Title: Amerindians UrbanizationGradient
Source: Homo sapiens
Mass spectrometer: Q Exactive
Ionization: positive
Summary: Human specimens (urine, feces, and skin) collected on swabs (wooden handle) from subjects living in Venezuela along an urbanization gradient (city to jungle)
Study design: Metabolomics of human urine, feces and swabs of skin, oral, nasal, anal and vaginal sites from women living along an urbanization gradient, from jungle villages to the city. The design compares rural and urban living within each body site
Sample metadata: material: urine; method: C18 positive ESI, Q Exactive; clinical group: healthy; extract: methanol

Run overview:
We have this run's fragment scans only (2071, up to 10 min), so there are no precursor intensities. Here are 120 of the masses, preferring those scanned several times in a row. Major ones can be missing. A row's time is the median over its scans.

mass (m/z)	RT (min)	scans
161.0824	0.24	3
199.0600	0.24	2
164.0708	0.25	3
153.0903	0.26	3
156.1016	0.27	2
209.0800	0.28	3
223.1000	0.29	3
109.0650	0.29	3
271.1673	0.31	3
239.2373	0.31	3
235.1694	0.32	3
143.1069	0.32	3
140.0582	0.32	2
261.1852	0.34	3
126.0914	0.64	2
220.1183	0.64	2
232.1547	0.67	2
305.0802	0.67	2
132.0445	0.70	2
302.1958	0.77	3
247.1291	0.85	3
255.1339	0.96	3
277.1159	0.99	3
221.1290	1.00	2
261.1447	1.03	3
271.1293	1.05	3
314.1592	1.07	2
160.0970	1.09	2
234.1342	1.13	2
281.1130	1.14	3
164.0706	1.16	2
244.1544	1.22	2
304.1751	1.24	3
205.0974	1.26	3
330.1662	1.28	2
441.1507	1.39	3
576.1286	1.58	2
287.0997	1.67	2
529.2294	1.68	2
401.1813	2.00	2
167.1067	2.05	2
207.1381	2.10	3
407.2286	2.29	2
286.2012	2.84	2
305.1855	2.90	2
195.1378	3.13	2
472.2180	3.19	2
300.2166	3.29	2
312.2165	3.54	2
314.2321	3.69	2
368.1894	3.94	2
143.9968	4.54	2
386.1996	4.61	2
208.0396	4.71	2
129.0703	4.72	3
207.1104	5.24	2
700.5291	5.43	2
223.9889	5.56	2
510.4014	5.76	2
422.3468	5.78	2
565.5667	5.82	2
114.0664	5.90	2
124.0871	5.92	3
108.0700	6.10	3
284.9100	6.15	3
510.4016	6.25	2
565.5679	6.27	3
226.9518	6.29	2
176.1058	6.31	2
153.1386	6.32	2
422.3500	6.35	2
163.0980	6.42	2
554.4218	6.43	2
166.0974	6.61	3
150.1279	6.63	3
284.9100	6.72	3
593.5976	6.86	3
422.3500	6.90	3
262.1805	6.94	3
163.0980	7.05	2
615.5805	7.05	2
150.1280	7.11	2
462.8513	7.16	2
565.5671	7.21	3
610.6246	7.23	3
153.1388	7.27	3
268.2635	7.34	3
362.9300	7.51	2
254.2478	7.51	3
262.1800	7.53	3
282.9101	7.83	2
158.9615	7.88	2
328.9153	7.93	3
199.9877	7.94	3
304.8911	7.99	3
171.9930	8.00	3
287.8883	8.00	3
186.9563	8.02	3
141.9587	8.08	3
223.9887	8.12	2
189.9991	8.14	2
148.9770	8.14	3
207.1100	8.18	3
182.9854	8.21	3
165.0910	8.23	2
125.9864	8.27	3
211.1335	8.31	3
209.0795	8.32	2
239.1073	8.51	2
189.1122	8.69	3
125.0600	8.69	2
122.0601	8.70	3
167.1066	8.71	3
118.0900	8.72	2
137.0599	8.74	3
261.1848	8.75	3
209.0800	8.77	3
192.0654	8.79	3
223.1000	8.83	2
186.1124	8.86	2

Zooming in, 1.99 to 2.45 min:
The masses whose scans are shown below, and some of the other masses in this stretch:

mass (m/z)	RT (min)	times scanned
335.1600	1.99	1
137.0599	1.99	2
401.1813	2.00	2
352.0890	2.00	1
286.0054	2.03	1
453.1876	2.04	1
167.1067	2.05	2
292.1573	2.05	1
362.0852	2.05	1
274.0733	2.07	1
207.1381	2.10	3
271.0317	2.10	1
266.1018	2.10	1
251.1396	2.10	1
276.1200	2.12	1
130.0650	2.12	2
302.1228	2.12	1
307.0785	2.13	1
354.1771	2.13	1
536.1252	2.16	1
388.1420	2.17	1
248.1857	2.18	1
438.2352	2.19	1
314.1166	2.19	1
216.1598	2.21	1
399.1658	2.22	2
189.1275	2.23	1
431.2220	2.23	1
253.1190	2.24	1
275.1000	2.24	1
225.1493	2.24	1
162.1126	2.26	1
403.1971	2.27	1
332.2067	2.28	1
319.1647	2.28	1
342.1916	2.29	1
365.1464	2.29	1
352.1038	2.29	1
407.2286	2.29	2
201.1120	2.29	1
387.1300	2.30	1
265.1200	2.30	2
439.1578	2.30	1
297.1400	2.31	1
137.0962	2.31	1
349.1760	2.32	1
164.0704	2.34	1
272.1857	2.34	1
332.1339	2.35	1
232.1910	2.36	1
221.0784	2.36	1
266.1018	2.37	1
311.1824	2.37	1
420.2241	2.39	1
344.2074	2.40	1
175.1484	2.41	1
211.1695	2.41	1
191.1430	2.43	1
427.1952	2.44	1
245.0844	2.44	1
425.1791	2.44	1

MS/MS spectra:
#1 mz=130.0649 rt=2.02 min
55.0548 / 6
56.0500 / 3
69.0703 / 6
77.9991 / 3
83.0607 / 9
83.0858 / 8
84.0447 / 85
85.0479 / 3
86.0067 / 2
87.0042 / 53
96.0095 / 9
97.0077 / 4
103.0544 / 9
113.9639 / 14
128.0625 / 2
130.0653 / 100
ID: Ion formula probably C9H8N+. This ion alone may not settle the call. Much of the strong signal is not assigned to this ion.

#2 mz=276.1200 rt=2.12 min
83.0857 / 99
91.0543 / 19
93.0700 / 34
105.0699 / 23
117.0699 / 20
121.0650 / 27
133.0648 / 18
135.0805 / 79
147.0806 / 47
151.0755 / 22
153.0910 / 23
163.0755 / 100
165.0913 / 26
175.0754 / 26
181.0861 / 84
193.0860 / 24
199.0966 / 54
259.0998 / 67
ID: By mass alone: 121.0650 C8H9O+, 117.0699 C9H9+, 105.0699 C8H9+, 93.0700 C7H9+, 91.0543 C7H7+, 83.0857 C6H11+. Commonly read as 91.0543 (benzyl or tropylium), though other structures fit.

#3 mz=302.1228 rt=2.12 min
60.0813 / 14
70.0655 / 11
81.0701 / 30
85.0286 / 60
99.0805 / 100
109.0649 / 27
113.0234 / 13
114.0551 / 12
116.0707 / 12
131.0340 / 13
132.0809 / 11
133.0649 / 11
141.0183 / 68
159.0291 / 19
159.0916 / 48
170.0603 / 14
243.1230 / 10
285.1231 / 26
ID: C13H20NO7+; most likely C13H16O7 as [M+NH4]+. No structure assigned. Estimated probability 0.80.
Ranked candidates for C13H16O7 [M+NH4]+: 0.14 P-cresol glucuronide, Cc1ccc(OC2OC(C(=O)O)C(O)C(O)C2O)cc1; 0.86 other
Fragment ions: 243.1230: C12H19O5+; 170.0603: C11H8NO+; 159.0291: C6H7O5+; 141.0183: C6H5O4+; 133.0649: C9H9O+; 131.0340: C5H7O4+; 113.0234: C5H5O3+; 109.0649: C7H9O+; 99.0805: C6H11O+; 85.0286: C4H5O2+; 81.0701: C6H9+

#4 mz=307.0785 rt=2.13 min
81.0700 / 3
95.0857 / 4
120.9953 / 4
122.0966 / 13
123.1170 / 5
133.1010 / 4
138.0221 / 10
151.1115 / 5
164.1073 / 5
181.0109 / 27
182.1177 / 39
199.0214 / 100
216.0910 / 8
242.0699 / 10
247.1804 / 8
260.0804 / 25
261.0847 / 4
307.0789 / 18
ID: Elutes with scan 3, and the two masses fit one molecule, C13H16O7, as [M+NH4]+ there and [M+Na]+ here. So this ion is probably C13H16NaO7+.
Fragment ions: 307.0789: C13H16NaO7+ precursor; 199.0214: C6H8NaO6+; 181.0109: C6H6NaO5+; 151.1115: C10H15O+; 123.1170: C9H15+

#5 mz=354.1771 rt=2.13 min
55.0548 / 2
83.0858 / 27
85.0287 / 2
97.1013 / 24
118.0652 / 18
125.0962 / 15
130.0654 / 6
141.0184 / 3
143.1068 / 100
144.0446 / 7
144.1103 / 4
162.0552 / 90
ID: Composition C14H28NO9+; not identified further. A better scan would help confirm this. Estimated probability 0.93.
Fragment ions: 162.0552: C9H8NO2+; 143.1068: C8H15O2+; 125.0962: C8H13O+; 97.1013: C7H13+; 83.0858: C6H11+

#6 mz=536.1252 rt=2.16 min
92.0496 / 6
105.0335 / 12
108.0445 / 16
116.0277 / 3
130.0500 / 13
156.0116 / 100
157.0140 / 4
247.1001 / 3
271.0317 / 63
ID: By mass alone: 130.0500 C5H8NO3+, 108.0445 C6H6NO+, 92.0496 C6H6N+.

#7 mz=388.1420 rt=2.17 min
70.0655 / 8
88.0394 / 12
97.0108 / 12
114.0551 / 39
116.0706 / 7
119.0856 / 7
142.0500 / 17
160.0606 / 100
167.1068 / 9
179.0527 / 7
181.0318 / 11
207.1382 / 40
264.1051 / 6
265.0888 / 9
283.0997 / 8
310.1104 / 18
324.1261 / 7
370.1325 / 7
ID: C17H26NO7S+; most likely C17H25NO7S as [M+H]+. No structure assigned. Estimated probability 0.87. Likely class: Carboxylic acids and derivatives.
Fragment ions: 370.1325: C17H24NO6S+; 324.1261: C16H22NO4S+; 310.1104: C15H20NO4S+; 283.0997: C14H19O4S+; 265.0888: C14H17O3S+; 264.1051: C14H18NO2S+; 207.1382: C13H19O2+; 181.0318: C9H9O2S+; 179.0527: C10H11OS+; 167.1068: C10H15O2+; 160.0606: C6H10NO4+; 142.0500: C6H8NO3+; 119.0856: C9H11+; 116.0706: C5H10NO2+; 114.0551: C5H8NO2+; 97.0108: C5H5S+; 88.0394: C3H6NO2+; 70.0655: C4H8N+

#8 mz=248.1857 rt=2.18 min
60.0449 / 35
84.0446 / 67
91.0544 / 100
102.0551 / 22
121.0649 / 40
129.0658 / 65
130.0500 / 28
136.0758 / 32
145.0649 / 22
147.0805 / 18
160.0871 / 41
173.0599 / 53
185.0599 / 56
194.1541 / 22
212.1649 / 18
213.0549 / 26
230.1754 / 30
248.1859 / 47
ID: Tentatively the lipid SPB 12:1;O4 (C12H25NO4, [M+H]+). Estimated probability 0.54.
Fragment ions: 248.1859: C12H26NO4+ precursor; 230.1754: C12H24NO3+; 212.1649: C12H22NO2+; 194.1541: C12H20NO+; 136.0758: C8H10NO+; 130.0500: C5H8NO3+; 121.0649: C8H9O+; 102.0551: C4H8NO2+; 91.0544: C7H7+; 84.0446: C4H6NO+; 60.0449: C2H6NO+

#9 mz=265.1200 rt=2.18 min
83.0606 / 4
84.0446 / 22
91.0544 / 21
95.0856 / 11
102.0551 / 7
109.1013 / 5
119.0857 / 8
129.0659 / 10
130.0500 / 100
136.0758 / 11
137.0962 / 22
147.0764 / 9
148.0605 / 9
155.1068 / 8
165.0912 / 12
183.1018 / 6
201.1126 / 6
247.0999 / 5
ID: Formula C13H16N2O4, ion [M+H]+. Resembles Phenylacetylglutamine (NC(=O)CCC(NC(=O)Cc1ccccc1)C(=O)O) but not peak for peak; possibly an isomer. Class: Organic acids and derivatives / Carboxylic acids and derivatives.
Fragment ions: 147.0764: C5H11N2O3+; 136.0758: C8H10NO+; 130.0500: C5H8NO3+; 129.0659: C5H9N2O2+; 102.0551: C4H8NO2+; 91.0544: C7H7+; 84.0446: C4H6NO+; 83.0606: C4H7N2+

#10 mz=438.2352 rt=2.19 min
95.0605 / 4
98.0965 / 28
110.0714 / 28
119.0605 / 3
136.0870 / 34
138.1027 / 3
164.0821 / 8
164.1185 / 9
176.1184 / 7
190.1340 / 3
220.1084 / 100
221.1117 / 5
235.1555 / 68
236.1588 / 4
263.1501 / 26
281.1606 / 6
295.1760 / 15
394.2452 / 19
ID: Mass differences fit CO2 to 394.2452, C8H13NO5 to 235.1555. By mass alone: 164.1185 C9H14N3+, 136.0870 C7H10N3+, 110.0714 C5H8N3+, 98.0965 C6H12N+. Commonly read as 110.0714 (histidine immonium), though other structures fit. Tentative formulas, best first: C20H32N5O6+, score 0.16.

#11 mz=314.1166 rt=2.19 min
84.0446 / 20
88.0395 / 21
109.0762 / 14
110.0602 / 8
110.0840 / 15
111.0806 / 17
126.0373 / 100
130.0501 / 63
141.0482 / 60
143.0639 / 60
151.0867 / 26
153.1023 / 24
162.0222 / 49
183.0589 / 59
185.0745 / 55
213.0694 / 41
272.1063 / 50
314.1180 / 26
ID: C13H20N3O4S+; most likely C13H19N3O4S as [M+H]+. No structure assigned. Estimated probability 0.77.
Fragment ions: 314.1180: C13H20N3O4S+ precursor; 272.1063: C11H18N3O3S+; 213.0694: C9H13N2O2S+; 185.0745: C8H13N2OS+; 183.0589: C8H11N2OS+; 162.0222: C5H8NO3S+; 153.1023: C8H13N2O+; 151.0867: C8H11N2O+; 143.0639: C6H11N2S+; 141.0482: C6H9N2S+; 130.0501: C5H8NO3+; 126.0373: C6H8NS+; 111.0806: C7H11O+; 110.0602: C6H8NO+; 109.0762: C6H9N2+; 88.0395: C3H6NO2+; 84.0446: C4H6NO+

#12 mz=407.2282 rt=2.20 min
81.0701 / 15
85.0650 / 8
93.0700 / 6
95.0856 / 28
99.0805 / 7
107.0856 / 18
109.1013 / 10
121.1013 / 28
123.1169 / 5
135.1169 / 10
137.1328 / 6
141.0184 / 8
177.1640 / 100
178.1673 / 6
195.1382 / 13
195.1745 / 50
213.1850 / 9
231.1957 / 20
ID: C19H35O9+; most likely C19H34O9 as [M+H]+. No structure assigned. Estimated probability 0.97.
Fragment ions: 231.1957: C13H27O3+; 213.1850: C13H25O2+; 195.1745: C13H23O+; 195.1382: C12H19O2+; 177.1640: C13H21+; 141.0184: C6H5O4+; 137.1328: C10H17+; 135.1169: C10H15+; 123.1169: C9H15+; 121.1013: C9H13+; 109.1013: C8H13+; 107.0856: C8H11+; 99.0805: C6H11O+; 95.0856: C7H11+; 93.0700: C7H9+; 85.0650: C5H9O+; 81.0701: C6H9+

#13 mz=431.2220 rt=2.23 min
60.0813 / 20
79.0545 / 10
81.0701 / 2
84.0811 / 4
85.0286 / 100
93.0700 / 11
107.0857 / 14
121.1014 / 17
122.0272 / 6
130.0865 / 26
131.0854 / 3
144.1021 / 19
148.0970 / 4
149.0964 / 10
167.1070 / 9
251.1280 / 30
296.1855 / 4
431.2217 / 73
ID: Ion formula probably C20H35N2O6S+. Estimated probability 0.59.
Fragment ions: 431.2217: C20H35N2O6S+ precursor; 296.1855: C16H26NO4+; 251.1280: C14H19O4+; 167.1070: C10H15O2+; 149.0964: C10H13O+; 148.0970: C6H14NO3+; 144.1021: C7H14NO2+; 130.0865: C6H12NO2+; 122.0272: C3H8NO2S+; 121.1014: C9H13+; 107.0857: C8H11+; 93.0700: C7H9+; 85.0286: C4H5O2+; 84.0811: C5H10N+; 79.0545: C6H7+; 60.0813: C3H10N+

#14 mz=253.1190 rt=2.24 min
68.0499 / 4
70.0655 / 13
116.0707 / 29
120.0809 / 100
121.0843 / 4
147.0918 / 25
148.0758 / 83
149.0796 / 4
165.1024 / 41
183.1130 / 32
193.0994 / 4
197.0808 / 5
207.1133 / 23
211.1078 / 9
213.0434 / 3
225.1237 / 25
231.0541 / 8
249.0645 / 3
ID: C12H17N2O4+; most likely C12H16N2O4 as [M+H]+. No structure assigned. Estimated probability 0.72. Likely class: Carboxylic acids and derivatives.
Ranked candidates for C12H16N2O4 [M+H]+: 0.17 CC(=O)NC(CCCn1cccc1C=O)C(=O)O (in silico); 0.83 other
Fragment ions: 225.1237: C11H17N2O3+; 211.1078: C10H15N2O3+; 207.1133: C11H15N2O2+; 197.0808: C10H13O4+; 183.1130: C9H15N2O2+; 165.1024: C9H13N2O+; 148.0758: C9H10NO+; 147.0918: C9H11N2+; 120.0809: C8H10N+; 116.0707: C5H10NO2+; 70.0655: C4H8N+

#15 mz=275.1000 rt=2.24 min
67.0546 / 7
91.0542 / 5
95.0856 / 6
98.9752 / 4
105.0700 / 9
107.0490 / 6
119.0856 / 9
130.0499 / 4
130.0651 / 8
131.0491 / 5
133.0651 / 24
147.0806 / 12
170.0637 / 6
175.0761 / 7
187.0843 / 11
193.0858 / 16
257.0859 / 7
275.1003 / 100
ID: Comes out with scan 14, and together they fit one molecule, C12H16N2O4, as [M+H]+ there and [M+Na]+ here. The ion is then C12H16N2NaO4+.
Fragment ions: 275.1003: C12H16N2NaO4+ precursor; 193.0858: C11H13O3+; 187.0843: C9H12N2NaO+; 175.0761: C11H11O2+; 147.0806: C10H11O+; 133.0651: C9H9O+; 131.0491: C9H7O+; 130.0651: C9H8N+; 130.0499: C5H8NO3+; 119.0856: C9H11+; 107.0490: C7H7O+; 105.0700: C8H9+; 95.0856: C7H11+; 91.0542: C7H7+; 67.0546: C5H7+

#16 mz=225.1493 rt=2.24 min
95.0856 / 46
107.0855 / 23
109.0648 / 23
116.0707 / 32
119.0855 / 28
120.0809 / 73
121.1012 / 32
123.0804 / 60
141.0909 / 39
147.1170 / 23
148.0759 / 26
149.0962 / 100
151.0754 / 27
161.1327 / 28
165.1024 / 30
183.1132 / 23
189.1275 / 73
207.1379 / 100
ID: Mass differences fit H2O to 207.1379, 2 H2O to 189.1275, CH2O2 + H2O to 161.1327. By mass alone: 165.1024 C9H13N2O+, 161.1327 C12H17+, 149.0962 C10H13O+, 147.1170 C11H15+, 121.1012 C9H13+, 119.0855 C9H11+, 107.0855 C8H11+, 95.0856 C7H11+.

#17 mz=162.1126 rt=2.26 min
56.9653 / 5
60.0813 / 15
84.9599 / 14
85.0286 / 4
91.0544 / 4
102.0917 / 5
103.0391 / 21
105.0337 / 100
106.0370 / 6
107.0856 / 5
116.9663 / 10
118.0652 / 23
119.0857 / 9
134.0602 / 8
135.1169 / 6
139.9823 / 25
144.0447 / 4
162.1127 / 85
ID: Composition C7H16NO3+; not identified further. Much of the strong signal is not assigned to this ion.

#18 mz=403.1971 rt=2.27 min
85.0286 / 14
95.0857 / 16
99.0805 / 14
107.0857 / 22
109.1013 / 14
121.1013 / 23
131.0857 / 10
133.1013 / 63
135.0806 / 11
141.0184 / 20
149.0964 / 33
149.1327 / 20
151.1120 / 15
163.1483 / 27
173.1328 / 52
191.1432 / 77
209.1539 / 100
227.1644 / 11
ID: C19H31O9+; most likely C19H30O9 as [M+H]+. No structure assigned. Estimated probability 0.88.
Fragment ions: 227.1644: C13H23O3+; 209.1539: C13H21O2+; 191.1432: C13H19O+; 173.1328: C13H17+; 163.1483: C12H19+; 151.1120: C10H15O+; 149.1327: C11H17+; 149.0964: C10H13O+; 141.0184: C6H5O4+; 135.0806: C9H11O+; 133.1013: C10H13+; 131.0857: C10H11+; 121.1013: C9H13+; 109.1013: C8H13+; 107.0857: C8H11+; 99.0805: C6H11O+; 95.0857: C7H11+; 85.0286: C4H5O2+

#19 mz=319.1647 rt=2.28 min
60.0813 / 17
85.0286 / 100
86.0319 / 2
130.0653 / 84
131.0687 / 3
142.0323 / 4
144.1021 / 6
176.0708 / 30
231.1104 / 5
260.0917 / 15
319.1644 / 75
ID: Likely C[N+](C)(C)CC(CC(=O)[O-])OC(=O)Cc1c[nH]c2ccccc12 (C17H22N2O4, [M+H]+). Estimated probability 0.72.
Ranked candidates for C17H22N2O4 [M+H]+: 0.72 C[N+](C)(C)CC(CC(=O)[O-])OC(=O)Cc1c[nH]c2ccccc12; 0.28 other
Fragment ions: 319.1644: C17H23N2O4+ precursor; 260.0917: C14H14NO4+; 176.0708: C10H10NO2+ (piece *OC(=O)Cc1c[nH]c2ccccc12); 144.1021: C7H14NO2+ (piece *C(CC(=O)[O-])C[N+](C)(C)C); 130.0653: C9H8N+ indolylmethyl (quinolinium); 85.0286: C4H5O2+ acylcarnitine marker; 60.0813: C3H10N+ protonated trimethylamine

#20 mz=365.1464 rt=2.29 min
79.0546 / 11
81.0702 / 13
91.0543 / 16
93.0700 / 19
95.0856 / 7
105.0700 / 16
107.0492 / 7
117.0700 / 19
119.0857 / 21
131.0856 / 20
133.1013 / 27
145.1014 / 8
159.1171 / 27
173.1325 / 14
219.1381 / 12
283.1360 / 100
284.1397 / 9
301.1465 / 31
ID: Ion formula probably C19H22N2NaO4+. This ion alone may not settle the call. Estimated probability 0.54.
Fragment ions: 219.1381: C14H19O2+; 173.1325: C13H17+; 159.1171: C12H15+; 145.1014: C11H13+; 133.1013: C10H13+; 131.0856: C10H11+; 119.0857: C9H11+; 117.0700: C9H9+; 107.0492: C7H7O+; 105.0700: C8H9+; 95.0856: C7H11+; 93.0700: C7H9+; 91.0543: C7H7+; 81.0702: C6H9+; 79.0546: C6H7+

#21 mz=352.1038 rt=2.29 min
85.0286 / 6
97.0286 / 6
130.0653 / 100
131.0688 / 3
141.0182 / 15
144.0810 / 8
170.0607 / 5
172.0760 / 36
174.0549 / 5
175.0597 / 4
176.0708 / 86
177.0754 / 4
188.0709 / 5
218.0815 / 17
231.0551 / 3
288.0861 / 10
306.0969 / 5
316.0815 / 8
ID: Composition C16H18NO8+; not identified further. Estimated probability 1.00.
Fragment ions: 316.0815: C16H14NO6+; 306.0969: C15H16NO6+; 288.0861: C15H14NO5+; 218.0815: C12H12NO3+; 188.0709: C11H10NO2+; 176.0708: C10H10NO2+; 174.0549: C10H8NO2+; 172.0760: C11H10NO+; 170.0607: C11H8NO+; 144.0810: C10H10N+; 141.0182: C6H5O4+; 130.0653: C9H8N+; 97.0286: C5H5O2+; 85.0286: C4H5O2+

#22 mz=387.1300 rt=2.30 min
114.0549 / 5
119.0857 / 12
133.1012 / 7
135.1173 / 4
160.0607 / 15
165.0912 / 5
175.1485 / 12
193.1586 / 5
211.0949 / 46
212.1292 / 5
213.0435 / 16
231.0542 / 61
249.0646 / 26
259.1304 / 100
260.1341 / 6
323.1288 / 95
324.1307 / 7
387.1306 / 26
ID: Ion formula probably C17H23O10+. A better scan would help confirm this. Much of the strong signal is not assigned to this ion.

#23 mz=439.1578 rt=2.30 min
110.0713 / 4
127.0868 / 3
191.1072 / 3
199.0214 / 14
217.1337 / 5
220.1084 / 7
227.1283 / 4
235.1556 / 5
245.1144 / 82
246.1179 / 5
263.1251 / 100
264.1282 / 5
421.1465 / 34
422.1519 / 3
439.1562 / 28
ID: Ion formula probably C19H28NaO10+. Estimated probability 0.80.
Fragment ions: 439.1562: C19H28NaO10+ precursor; 421.1465: C19H26NaO9+; 263.1251: C13H20NaO4+; 245.1144: C13H18NaO3+; 227.1283: C12H19O4+; 199.0214: C6H8NaO6+

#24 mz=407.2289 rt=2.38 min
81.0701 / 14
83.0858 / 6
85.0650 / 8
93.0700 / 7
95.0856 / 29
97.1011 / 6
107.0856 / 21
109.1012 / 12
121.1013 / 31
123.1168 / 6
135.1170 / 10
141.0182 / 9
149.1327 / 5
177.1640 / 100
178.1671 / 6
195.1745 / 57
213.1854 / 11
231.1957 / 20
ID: C19H35O9+; most likely C19H34O9 as [M+H]+. No structure assigned. Estimated probability 0.97.
Fragment ions: 231.1957: C13H27O3+; 213.1854: C13H25O2+; 195.1745: C13H23O+; 177.1640: C13H21+; 149.1327: C11H17+; 141.0182: C6H5O4+; 135.1170: C10H15+; 123.1168: C9H15+; 121.1013: C9H13+; 109.1012: C8H13+; 107.0856: C8H11+; 97.1011: C7H13+; 95.0856: C7H11+; 93.0700: C7H9+; 85.0650: C5H9O+; 83.0858: C6H11+; 81.0701: C6H9+

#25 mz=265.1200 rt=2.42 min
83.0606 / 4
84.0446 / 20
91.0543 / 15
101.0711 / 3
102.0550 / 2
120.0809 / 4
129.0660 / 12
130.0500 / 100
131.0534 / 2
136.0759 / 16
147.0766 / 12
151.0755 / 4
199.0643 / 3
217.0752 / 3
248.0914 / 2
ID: [M+H]+, C13H16N2O4, NC(=O)CCC(NC(=O)Cc1ccccc1)C(=O)O, Phenylacetylglutamine [level 2]. Compound class: Organic acids and derivatives / Carboxylic acids and derivatives.
Fragment ions: 248.0914: C13H14NO4+; 147.0766: C5H11N2O3+ (piece *NC(CCC(N)=O)C(=O)O); 136.0759: C8H10NO+ (piece *NC(=O)Cc1ccccc1); 130.0500: C5H8NO3+ (piece *C(CCC(N)=O)C(=O)O); 129.0660: C5H9N2O2+; 102.0550: C4H8NO2+; 101.0711: C4H9N2O+; 91.0543: C7H7+ benzyl/tropylium; 84.0446: C4H6NO+; 83.0606: C4H7N2+

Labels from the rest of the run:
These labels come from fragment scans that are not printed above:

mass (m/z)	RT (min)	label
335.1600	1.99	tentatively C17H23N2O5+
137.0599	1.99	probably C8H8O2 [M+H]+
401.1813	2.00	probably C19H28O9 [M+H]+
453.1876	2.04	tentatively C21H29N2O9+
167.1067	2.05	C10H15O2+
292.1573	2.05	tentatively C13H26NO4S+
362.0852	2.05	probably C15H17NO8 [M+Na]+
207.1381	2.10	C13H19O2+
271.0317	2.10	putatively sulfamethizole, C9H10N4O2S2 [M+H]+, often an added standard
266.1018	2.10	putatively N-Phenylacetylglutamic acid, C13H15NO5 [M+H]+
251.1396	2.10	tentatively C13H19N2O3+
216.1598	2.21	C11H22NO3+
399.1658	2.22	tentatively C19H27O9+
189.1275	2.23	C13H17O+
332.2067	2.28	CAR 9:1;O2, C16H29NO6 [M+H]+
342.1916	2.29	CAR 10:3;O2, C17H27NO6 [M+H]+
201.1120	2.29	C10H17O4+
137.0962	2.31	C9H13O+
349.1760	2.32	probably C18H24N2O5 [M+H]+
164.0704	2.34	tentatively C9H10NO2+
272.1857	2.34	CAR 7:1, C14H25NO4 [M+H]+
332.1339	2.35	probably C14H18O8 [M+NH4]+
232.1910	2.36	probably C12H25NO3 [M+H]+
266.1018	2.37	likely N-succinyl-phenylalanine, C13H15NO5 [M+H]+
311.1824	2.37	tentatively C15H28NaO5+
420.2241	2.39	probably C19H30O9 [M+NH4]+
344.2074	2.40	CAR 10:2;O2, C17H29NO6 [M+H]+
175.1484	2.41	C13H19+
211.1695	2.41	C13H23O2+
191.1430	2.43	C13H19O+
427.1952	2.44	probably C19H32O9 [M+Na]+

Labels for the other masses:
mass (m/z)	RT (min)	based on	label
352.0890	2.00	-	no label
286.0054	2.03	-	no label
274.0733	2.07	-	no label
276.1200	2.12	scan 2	no label
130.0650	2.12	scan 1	tentatively C9H8N+ (the spectrum may be mixed)
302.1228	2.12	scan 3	probably C13H16O7 [M+NH4]+
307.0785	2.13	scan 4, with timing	probably [M+Na]+ of the molecule that gives 302.1228 (C13H16O7)
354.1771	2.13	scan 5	probably C14H28NO9+
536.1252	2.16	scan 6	no label
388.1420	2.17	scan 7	probably C17H25NO7S [M+H]+
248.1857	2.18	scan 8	tentatively SPB 12:1;O4, C12H25NO4 [M+H]+
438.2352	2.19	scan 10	no label
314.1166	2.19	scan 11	probably C13H19N3O4S [M+H]+
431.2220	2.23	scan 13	tentatively C20H35N2O6S+
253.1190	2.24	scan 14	probably C12H16N2O4 [M+H]+
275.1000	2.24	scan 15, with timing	probably [M+Na]+ of the molecule that gives 253.1190 (C12H16N2O4)
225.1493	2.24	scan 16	no label
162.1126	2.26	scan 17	probably C7H16NO3+ (the spectrum may be mixed)
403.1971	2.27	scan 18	probably C19H30O9 [M+H]+
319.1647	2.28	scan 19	likely C[N+](C)(C)CC(CC(=O)[O-])OC(=O)Cc1c[nH]c2ccccc12, C17H22N2O4 [M+H]+
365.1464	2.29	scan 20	tentatively C19H22N2NaO4+
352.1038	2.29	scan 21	C16H18NO8+
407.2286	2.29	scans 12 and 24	probably C19H34O9 [M+H]+
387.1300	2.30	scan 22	tentatively C17H23O10+ (the spectrum may be mixed)
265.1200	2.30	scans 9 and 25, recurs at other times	putatively Phenylacetylglutamine, C13H16N2O4 [M+H]+ (perhaps background, or a peak's tail)
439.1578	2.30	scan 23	tentatively C19H28NaO10+
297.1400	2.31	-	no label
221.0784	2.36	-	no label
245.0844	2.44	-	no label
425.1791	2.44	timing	probably [M+Na]+ of the molecule that gives 420.2241 (C19H30O9)

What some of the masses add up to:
- At 2.12 min, 2 masses probably come from one molecule, C13H16O7: 302.1228 [M+NH4]+ and 307.0785 [M+Na]+.
- At 2.24 min, 2 masses probably come from one molecule, C12H16N2O4: 253.1190 [M+H]+ and 275.1000 [M+Na]+.
- At 2.39 min, 2 masses probably come from one molecule, C19H30O9: 420.2241 [M+NH4]+ and 425.1791 [M+Na]+.